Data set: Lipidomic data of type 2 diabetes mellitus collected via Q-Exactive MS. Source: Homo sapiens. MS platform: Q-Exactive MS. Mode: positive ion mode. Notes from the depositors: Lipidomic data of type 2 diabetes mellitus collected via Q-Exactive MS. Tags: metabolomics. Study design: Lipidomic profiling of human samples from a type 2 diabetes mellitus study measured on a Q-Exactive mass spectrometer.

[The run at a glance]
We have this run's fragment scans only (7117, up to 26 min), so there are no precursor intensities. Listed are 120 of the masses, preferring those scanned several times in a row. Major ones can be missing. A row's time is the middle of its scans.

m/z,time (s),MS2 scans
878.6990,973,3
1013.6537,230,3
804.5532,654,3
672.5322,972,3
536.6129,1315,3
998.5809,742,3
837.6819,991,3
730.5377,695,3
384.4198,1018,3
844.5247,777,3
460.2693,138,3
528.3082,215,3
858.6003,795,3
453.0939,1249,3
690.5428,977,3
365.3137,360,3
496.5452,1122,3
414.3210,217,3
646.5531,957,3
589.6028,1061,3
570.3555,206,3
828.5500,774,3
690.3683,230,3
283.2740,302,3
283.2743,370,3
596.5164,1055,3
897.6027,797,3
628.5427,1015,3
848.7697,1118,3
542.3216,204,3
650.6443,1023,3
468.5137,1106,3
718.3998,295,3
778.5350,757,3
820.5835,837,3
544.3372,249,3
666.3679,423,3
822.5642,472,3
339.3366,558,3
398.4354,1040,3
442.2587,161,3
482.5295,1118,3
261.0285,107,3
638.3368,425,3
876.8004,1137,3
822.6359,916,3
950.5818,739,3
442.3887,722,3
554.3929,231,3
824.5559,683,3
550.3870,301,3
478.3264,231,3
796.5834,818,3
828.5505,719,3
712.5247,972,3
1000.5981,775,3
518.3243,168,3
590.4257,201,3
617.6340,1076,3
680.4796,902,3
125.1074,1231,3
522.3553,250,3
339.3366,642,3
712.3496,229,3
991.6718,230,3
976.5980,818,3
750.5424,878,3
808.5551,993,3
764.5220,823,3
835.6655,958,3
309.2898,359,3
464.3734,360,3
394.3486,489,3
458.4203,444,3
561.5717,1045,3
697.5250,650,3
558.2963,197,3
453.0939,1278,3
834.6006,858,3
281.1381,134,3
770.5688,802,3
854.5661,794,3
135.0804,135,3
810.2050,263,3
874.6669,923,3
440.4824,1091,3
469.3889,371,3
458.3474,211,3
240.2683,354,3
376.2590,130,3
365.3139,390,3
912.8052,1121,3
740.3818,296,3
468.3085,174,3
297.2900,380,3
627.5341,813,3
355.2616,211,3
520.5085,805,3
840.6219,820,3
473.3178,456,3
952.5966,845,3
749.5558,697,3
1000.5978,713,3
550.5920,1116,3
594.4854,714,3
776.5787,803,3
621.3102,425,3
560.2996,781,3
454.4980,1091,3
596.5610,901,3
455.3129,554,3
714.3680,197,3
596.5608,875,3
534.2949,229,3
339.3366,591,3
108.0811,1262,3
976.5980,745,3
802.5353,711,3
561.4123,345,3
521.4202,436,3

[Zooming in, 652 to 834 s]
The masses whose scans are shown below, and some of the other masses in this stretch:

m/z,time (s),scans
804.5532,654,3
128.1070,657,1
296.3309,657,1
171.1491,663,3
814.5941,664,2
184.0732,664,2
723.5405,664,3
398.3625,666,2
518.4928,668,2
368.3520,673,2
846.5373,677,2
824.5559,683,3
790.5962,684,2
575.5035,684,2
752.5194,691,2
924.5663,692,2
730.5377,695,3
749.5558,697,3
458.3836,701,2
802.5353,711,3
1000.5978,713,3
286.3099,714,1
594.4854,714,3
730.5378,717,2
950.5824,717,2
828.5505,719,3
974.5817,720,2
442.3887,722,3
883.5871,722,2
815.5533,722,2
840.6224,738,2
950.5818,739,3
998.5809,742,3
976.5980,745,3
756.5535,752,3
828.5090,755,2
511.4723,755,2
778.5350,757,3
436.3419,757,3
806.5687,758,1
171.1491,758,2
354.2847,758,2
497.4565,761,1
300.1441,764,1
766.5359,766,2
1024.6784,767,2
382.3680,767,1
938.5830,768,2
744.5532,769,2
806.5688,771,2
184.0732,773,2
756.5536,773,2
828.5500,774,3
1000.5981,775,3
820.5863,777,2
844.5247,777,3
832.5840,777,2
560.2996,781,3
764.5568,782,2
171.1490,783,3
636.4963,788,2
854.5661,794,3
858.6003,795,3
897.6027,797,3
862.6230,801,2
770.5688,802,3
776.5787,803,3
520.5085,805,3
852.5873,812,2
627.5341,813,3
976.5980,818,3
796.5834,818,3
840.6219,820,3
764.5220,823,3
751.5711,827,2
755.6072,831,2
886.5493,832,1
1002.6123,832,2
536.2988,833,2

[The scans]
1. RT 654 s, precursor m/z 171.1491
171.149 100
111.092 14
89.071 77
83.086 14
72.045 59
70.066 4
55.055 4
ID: Ion C9H19N2O+, likely [M+H]+ of C9H18N2O; structure open.
Peaks: 55.055: C4H7+ | 70.066: C4H8N+ | 72.045: C3H6NO+ | 83.086: C6H11+ | 89.071: C3H9N2O+ | 111.092: C6H11N2+ | 171.149: C9H19N2O+ (precursor)
Structure candidates for C9H18N2O [M+H]+, most likely first: 3-Cyclohexyl-1,1-dimethylurea, CN(C)C(=O)NC1CCCCC1: 28% | none of these: 72%

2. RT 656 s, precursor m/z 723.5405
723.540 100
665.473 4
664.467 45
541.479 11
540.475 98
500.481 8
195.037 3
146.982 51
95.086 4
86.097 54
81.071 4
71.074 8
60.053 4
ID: [M+Na]+ of SM 34:2;O2, C39H77N2O6P.
Peaks: 86.097: C5H12N+ | 146.982: C2H5NaO4P+ | 500.481: C32H63NNaO+ | 540.475: C34H63NNaO2+ | 723.540: C39H77N2NaO6P+ (precursor)

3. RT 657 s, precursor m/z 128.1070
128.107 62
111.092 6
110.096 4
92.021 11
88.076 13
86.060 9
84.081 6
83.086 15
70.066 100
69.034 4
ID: Ion formula C7H14NO+; adduct and structure open.
Peaks: 69.034: C4H5O+ | 70.066: C4H8N+ | 83.086: C6H11+ | 84.081: C5H10N+ | 86.060: C4H8NO+ | 88.076: C4H10NO+ | 110.096: C7H12N+ | 128.107: C7H14NO+ (precursor)

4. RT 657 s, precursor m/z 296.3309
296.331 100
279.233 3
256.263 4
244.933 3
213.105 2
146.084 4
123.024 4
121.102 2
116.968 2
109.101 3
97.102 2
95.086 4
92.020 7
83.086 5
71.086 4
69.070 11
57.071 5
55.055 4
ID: Ion formula C20H42N+; adduct and structure open.
Peaks: 55.055: C4H7+ | 57.071: C4H9+ | 69.070: C5H9+ | 71.086: C5H11+ | 83.086: C6H11+ | 95.086: C7H11+ | 97.102: C7H13+ | 109.101: C8H13+ | 296.331: C20H42N+ (precursor)

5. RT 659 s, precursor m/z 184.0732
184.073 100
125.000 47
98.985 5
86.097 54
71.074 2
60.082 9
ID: Ion formula C5H15NO4P+; adduct and structure open. May be an in-source fragment.
Peaks: 60.082: C3H10N+ | 86.097: C5H12N+ | 98.985: H4O4P+ | 125.000: C2H6O4P+ | 184.073: C5H15NO4P+ (precursor)

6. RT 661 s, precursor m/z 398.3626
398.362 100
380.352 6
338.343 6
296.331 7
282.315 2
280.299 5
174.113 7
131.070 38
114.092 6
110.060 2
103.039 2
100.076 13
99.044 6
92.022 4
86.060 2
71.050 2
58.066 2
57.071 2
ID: Level 4: C24H47NO3 | [M+H]+.
Peaks: 58.066: C3H8N+ | 86.060: C4H8NO+ | 99.044: C5H7O2+ | 100.076: C5H10NO+ | 103.039: C4H7O3+ | 110.060: C6H8NO+ | 114.092: C6H12NO+ | 131.070: C6H11O3+ | 174.113: C8H16NO3+ | 296.331: C20H42N+ | 338.343: C22H44NO+ | 380.352: C24H46NO2+ | 398.362: C24H48NO3+ (precursor)

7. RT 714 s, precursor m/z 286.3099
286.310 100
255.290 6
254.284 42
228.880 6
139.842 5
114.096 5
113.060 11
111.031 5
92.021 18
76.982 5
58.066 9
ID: Ion formula C18H40NO+; adduct and structure open. A better scan would help confirm this.

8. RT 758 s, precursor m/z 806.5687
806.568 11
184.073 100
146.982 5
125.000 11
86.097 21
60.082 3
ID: [M+H]+ of PC 38:6, C46H80NO8P.
Peaks: 86.097: C5H12N+ | 125.000: C2H6O4P+ | 184.073: C5H15NO4P+ | 806.568: C46H81NO8P+ (precursor)

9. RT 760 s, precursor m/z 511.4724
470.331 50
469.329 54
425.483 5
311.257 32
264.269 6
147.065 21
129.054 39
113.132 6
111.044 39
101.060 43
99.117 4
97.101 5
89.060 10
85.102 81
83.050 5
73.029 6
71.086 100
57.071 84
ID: Ion formula C32H63O4+; adduct and structure open.
Peaks: 57.071: C4H9+ | 71.086: C5H11+ | 73.029: C3H5O2+ | 83.050: C5H7O+ | 85.102: C6H13+ | 97.101: C7H13+ | 99.117: C7H15+ | 101.060: C5H9O2+ | 111.044: C6H7O2+ | 113.132: C8H17+ | 129.054: C6H9O3+ | 147.065: C6H11O4+

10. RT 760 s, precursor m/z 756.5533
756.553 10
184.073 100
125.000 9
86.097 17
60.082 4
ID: [M+H]+ of PC 34:3, C42H78NO8P (rule-based lipid annotation). Only the total of carbons and double bonds is known.
Peaks: 86.097: C5H12N+ | 125.000: C2H6O4P+ | 184.073: C5H15NO4P+ | 756.553: C42H79NO8P+ (precursor)

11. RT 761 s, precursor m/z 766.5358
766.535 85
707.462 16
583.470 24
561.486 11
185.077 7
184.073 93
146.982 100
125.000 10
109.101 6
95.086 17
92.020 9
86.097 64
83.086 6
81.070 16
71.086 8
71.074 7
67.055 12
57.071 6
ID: Ion formula C41H78NNaO8P+; adduct and structure open.
Peaks: 57.071: C4H9+ | 67.055: C5H7+ | 71.086: C5H11+ | 81.070: C6H9+ | 83.086: C6H11+ | 86.097: C5H12N+ | 95.086: C7H11+ | 109.101: C8H13+ | 146.982: C2H5NaO4P+ | 561.486: C34H66NaO4+ | 707.462: C38H69NaO8P+ | 766.535: C41H78NNaO8P+ (precursor)

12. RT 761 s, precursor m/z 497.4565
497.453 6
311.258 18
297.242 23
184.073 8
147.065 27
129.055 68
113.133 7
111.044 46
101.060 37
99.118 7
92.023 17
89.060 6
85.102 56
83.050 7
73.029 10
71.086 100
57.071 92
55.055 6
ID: Ion formula C31H61O4+; adduct and structure open. Likely class: Fatty Acyls.
Peaks: 55.055: C4H7+ | 57.071: C4H9+ | 71.086: C5H11+ | 73.029: C3H5O2+ | 83.050: C5H7O+ | 85.102: C6H13+ | 99.118: C7H15+ | 101.060: C5H9O2+ | 111.044: C6H7O2+ | 113.133: C8H17+ | 129.055: C6H9O3+ | 147.065: C6H11O4+ | 297.242: C18H33O3+ | 311.258: C19H35O3+ | 497.453: C31H61O4+ (precursor)

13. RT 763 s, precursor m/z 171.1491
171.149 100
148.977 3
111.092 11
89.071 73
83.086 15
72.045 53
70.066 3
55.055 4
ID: Ion C9H19N2O+, likely [M+H]+ of C9H18N2O; structure open.
Peaks: 55.055: C4H7+ | 72.045: C3H6NO+ | 83.086: C6H11+ | 89.071: C3H9N2O+ | 111.092: C6H11N2+ | 171.149: C9H19N2O+ (precursor)
Structure candidates for C9H18N2O [M+H]+, most likely first: 3-Cyclohexyl-1,1-dimethylurea, CN(C)C(=O)NC1CCCCC1: 28% | none of these: 72%

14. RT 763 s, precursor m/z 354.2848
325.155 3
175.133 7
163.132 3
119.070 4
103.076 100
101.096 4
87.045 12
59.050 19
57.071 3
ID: Ion C17H40NO6+, likely [M+NH4]+ of C17H36O6; structure open.
Peaks: 59.050: C3H7O+ | 87.045: C4H7O2+ | 103.076: C5H11O2+ | 175.133: C9H19O3+
Structure candidates for C17H36O6 [M+NH4]+, most likely first: CCCCOCCOCCOCOCCOCCOCCCC: 42% | none of these: 58%

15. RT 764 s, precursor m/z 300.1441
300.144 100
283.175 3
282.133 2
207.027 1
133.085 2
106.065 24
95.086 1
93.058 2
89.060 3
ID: Best formula C14H21NO6 as [M+H]+; not identified further.
Peaks: 89.060: C4H9O2+ | 95.086: C7H11+ | 106.065: C7H8N+ | 133.085: C6H13O3+ | 300.144: C14H22NO6+ (precursor)

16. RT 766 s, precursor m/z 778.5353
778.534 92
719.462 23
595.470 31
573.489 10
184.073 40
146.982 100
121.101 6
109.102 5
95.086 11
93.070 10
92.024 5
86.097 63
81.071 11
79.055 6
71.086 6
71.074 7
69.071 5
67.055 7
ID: Ion C42H78NNaO8P+, likely [M+Na]+ of C42H78NO8P; structure open.
Peaks: 67.055: C5H7+ | 69.071: C5H9+ | 71.086: C5H11+ | 79.055: C6H7+ | 81.071: C6H9+ | 86.097: C5H12N+ | 93.070: C7H9+ | 95.086: C7H11+ | 109.102: C8H13+ | 121.101: C9H13+ | 146.982: C2H5NaO4P+ | 573.489: C37H65O4+ | 719.462: C39H69NaO8P+ | 778.534: C42H78NNaO8P+ (precursor)

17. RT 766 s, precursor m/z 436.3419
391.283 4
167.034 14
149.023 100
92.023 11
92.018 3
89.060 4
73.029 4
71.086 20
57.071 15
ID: Ion C26H46NO4+, likely [M+NH4]+ of C26H42O4; structure open. Likely class: Benzene and substituted derivatives.
Peaks: 57.071: C4H9+ | 71.086: C5H11+ | 73.029: C3H5O2+ | 149.023: C8H5O3+ | 167.034: C8H7O4+
Structure candidates for C26H42O4 [M+NH4]+, most likely first: Dinonyl phthalate, CCCCCCCCCOC(=O)c1ccccc1C(=O)OCCCCCCCCC: 11% | Octyl decyl phthalate, CCCCCCCCCCOC(=O)c1ccccc1C(=O)OCCCCCCCC: 5% | 1-O-heptyl 2-O-undecyl benzene-1,2-dicarboxylate, CCCCCCCCCCCOC(=O)c1ccccc1C(=O)OCCCCCCC: 4% | bis(2-ethylheptyl) benzene-1,2-dicarboxylate, CCCCCC(CC)COC(=O)c1ccccc1C(=O)OCC(CC)CCCCC: 3% | none of these: 77%

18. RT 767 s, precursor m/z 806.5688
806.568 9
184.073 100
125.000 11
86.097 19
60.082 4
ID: [M+H]+ of PC 38:6, C46H80NO8P (rule-based lipid annotation). Sum composition; the individual chains are not resolved.
Peaks: 86.097: C5H12N+ | 125.000: C2H6O4P+ | 184.073: C5H15NO4P+ | 806.568: C46H81NO8P+ (precursor)

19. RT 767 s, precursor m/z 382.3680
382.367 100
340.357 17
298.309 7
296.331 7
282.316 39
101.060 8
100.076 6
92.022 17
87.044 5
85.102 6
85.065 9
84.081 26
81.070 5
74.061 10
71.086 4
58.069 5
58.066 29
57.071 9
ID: Ion formula C24H48NO2+; adduct and structure open.
Peaks: 57.071: C4H9+ | 58.066: C3H8N+ | 71.086: C5H11+ | 74.061: C3H8NO+ | 81.070: C6H9+ | 84.081: C5H10N+ | 85.065: C5H9O+ | 85.102: C6H13+ | 87.044: C4H7O2+ | 100.076: C5H10NO+ | 101.060: C5H9O2+ | 282.316: C19H40N+ | 296.331: C20H42N+ | 382.367: C24H48NO2+ (precursor)

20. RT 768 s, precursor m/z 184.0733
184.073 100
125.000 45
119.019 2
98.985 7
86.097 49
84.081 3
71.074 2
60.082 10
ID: Ion formula C5H15NO4P+; adduct and structure open. May be an in-source fragment.
Peaks: 60.082: C3H10N+ | 84.081: C5H10N+ | 86.097: C5H12N+ | 98.985: H4O4P+ | 125.000: C2H6O4P+ | 184.073: C5H15NO4P+ (precursor)

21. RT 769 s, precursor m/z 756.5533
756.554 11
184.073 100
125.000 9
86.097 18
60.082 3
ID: Lipid: PC 34:3 (C42H78NO8P, [M+H]+).
Peaks: 86.097: C5H12N+ | 125.000: C2H6O4P+ | 184.073: C5H15NO4P+ | 756.554: C42H79NO8P+ (precursor)

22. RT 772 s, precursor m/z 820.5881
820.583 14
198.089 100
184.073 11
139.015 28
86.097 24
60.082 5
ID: Ion formula probably C47H83NO8P+.
Peaks: 60.082: C3H10N+ | 86.097: C5H12N+ | 139.015: C3H8O4P+ | 184.073: C5H15NO4P+ | 198.089: C6H17NO4P+ | 820.583: C47H83NO8P+ (precursor)

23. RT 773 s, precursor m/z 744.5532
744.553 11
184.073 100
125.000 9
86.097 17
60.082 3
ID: Ion formula C41H79NO8P+; adduct and structure open. Likely class: Glycerophospholipids.
Peaks: 86.097: C5H12N+ | 125.000: C2H6O4P+ | 184.073: C5H15NO4P+ | 744.553: C41H79NO8P+ (precursor)

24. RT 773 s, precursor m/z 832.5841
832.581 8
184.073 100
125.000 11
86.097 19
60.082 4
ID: Level 3: PC 40:7 | C48H82NO8P | [M+H]+. Sum composition; the individual chains are not resolved.
Peaks: 86.097: C5H12N+ | 125.000: C2H6O4P+ | 184.073: C5H15NO4P+ | 832.581: C48H83NO8P+ (precursor)

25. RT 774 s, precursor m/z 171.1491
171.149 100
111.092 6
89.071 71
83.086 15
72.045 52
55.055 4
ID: Ion C9H19N2O+, likely [M+H]+ of C9H18N2O; structure open.
Peaks: 55.055: C4H7+ | 72.045: C3H6NO+ | 83.086: C6H11+ | 89.071: C3H9N2O+ | 111.092: C6H11N2+ | 171.149: C9H19N2O+ (precursor)
Structure candidates for C9H18N2O [M+H]+, most likely first: 3-Cyclohexyl-1,1-dimethylurea, CN(C)C(=O)NC1CCCCC1: 28% | none of these: 72%

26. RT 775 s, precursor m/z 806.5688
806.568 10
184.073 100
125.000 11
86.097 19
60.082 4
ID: Fragments are those of a phosphatidylcholine. Mass fits PC 38:6, C46H80NO8P, as [M+H]+.
Peaks: 86.097: C5H12N+ | 125.000: C2H6O4P+ | 184.073: C5H15NO4P+ | 806.568: C46H81NO8P+ (precursor)

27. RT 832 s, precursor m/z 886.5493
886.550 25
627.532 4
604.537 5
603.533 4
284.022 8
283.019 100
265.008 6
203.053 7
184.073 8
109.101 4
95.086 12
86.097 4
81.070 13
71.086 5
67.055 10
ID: Tentatively the lipid PI 36:2 (C45H83O13P, [M+Na]+). What was isolated is the M+1 isotope of that ion.

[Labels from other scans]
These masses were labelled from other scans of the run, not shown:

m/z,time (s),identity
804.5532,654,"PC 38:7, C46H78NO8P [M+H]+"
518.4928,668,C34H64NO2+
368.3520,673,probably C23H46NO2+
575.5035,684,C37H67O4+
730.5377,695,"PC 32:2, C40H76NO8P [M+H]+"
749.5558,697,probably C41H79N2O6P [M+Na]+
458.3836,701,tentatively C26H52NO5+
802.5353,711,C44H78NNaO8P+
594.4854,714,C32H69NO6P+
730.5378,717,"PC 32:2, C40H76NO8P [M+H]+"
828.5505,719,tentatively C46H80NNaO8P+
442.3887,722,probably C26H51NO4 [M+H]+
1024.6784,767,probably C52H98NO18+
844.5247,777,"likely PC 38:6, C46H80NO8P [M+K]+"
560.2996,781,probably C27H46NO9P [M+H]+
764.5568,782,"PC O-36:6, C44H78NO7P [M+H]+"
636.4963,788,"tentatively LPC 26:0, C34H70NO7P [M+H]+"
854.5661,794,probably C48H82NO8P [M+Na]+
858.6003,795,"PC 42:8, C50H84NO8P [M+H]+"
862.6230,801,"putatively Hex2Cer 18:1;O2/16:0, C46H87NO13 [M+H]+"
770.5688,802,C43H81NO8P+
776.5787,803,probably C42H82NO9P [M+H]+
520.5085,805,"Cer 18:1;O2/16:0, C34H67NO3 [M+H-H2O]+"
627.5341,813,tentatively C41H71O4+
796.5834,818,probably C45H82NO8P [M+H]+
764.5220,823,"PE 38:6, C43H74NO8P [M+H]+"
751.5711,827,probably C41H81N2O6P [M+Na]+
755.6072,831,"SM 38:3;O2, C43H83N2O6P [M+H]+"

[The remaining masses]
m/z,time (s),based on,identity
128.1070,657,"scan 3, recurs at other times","C7H14NO+ (perhaps background, or a peak's tail)"
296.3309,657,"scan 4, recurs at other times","C20H42N+ (perhaps background, or a peak's tail)"
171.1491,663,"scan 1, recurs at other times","probably C9H18N2O [M+H]+ (perhaps background, or a peak's tail)"
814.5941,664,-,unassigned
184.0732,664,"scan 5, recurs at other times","C5H15NO4P+ (perhaps background, or a peak's tail)"
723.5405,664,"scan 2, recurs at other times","SM 34:2;O2, C39H77N2O6P [M+Na]+ (perhaps background, or a peak's tail)"
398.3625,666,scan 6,probably C24H47NO3 [M+H]+
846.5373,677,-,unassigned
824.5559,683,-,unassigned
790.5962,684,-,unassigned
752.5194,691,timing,probably [M+Na]+ of the molecule that gives 730.5377 (PC 32:2)
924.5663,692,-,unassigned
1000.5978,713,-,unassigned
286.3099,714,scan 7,probably C18H40NO+
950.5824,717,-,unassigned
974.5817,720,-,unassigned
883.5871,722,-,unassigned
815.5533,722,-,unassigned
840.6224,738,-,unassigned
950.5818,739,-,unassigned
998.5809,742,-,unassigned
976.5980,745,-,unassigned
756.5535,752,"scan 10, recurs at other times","PC 34:3, C42H78NO8P [M+H]+ (perhaps background, or a peak's tail)"
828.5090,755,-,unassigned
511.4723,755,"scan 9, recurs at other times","C32H63O4+ (perhaps background, or a peak's tail)"
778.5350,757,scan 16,probably C42H78NO8P [M+Na]+
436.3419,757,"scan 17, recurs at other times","probably C26H42O4 [M+NH4]+ (perhaps background, or a peak's tail)"
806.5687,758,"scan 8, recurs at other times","PC 38:6, C46H80NO8P [M+H]+ (perhaps background, or a peak's tail)"
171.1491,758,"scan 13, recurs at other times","probably C9H18N2O [M+H]+ (perhaps background, or a peak's tail)"
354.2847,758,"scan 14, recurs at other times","probably C17H36O6 [M+NH4]+ (perhaps background, or a peak's tail)"
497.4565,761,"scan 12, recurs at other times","C31H61O4+ (perhaps background, or a peak's tail)"
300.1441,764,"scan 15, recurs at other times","probably C14H21NO6 [M+H]+ (perhaps background, or a peak's tail)"
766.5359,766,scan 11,C41H78NNaO8P+
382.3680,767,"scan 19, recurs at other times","C24H48NO2+ (perhaps background, or a peak's tail)"
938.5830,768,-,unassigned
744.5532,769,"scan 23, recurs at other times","C41H79NO8P+ (perhaps background, or a peak's tail)"
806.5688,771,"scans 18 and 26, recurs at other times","PC 38:6, C46H80NO8P [M+H]+ (perhaps background, or a peak's tail)"
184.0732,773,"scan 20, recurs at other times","C5H15NO4P+ (perhaps background, or a peak's tail)"
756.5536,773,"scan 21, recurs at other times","PC 34:3, C42H78NO8P [M+H]+ (perhaps background, or a peak's tail)"
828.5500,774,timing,probably [M+Na]+ of the molecule that gives 844.5247 (likely PC 38:6)
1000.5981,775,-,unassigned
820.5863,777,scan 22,tentatively C47H83NO8P+
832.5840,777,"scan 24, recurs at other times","PC 40:7, C48H82NO8P [M+H]+ (perhaps background, or a peak's tail)"
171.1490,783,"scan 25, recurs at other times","probably C9H18N2O [M+H]+ (perhaps background, or a peak's tail)"
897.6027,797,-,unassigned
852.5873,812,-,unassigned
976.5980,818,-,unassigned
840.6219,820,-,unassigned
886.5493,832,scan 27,perhaps an isotope peak of C45H83NaO13P+
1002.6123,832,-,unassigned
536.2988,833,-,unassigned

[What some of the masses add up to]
- At 695 s, 2 masses probably come from one molecule, PC 32:2 (C40H76NO8P): 730.5377 [M+H]+ and 752.5194 [M+Na]+.
- At 777 s, 2 masses probably come from one molecule, likely PC 38:6 (C46H80NO8P): 844.5247 [M+K]+ and 828.5500 [M+Na]+.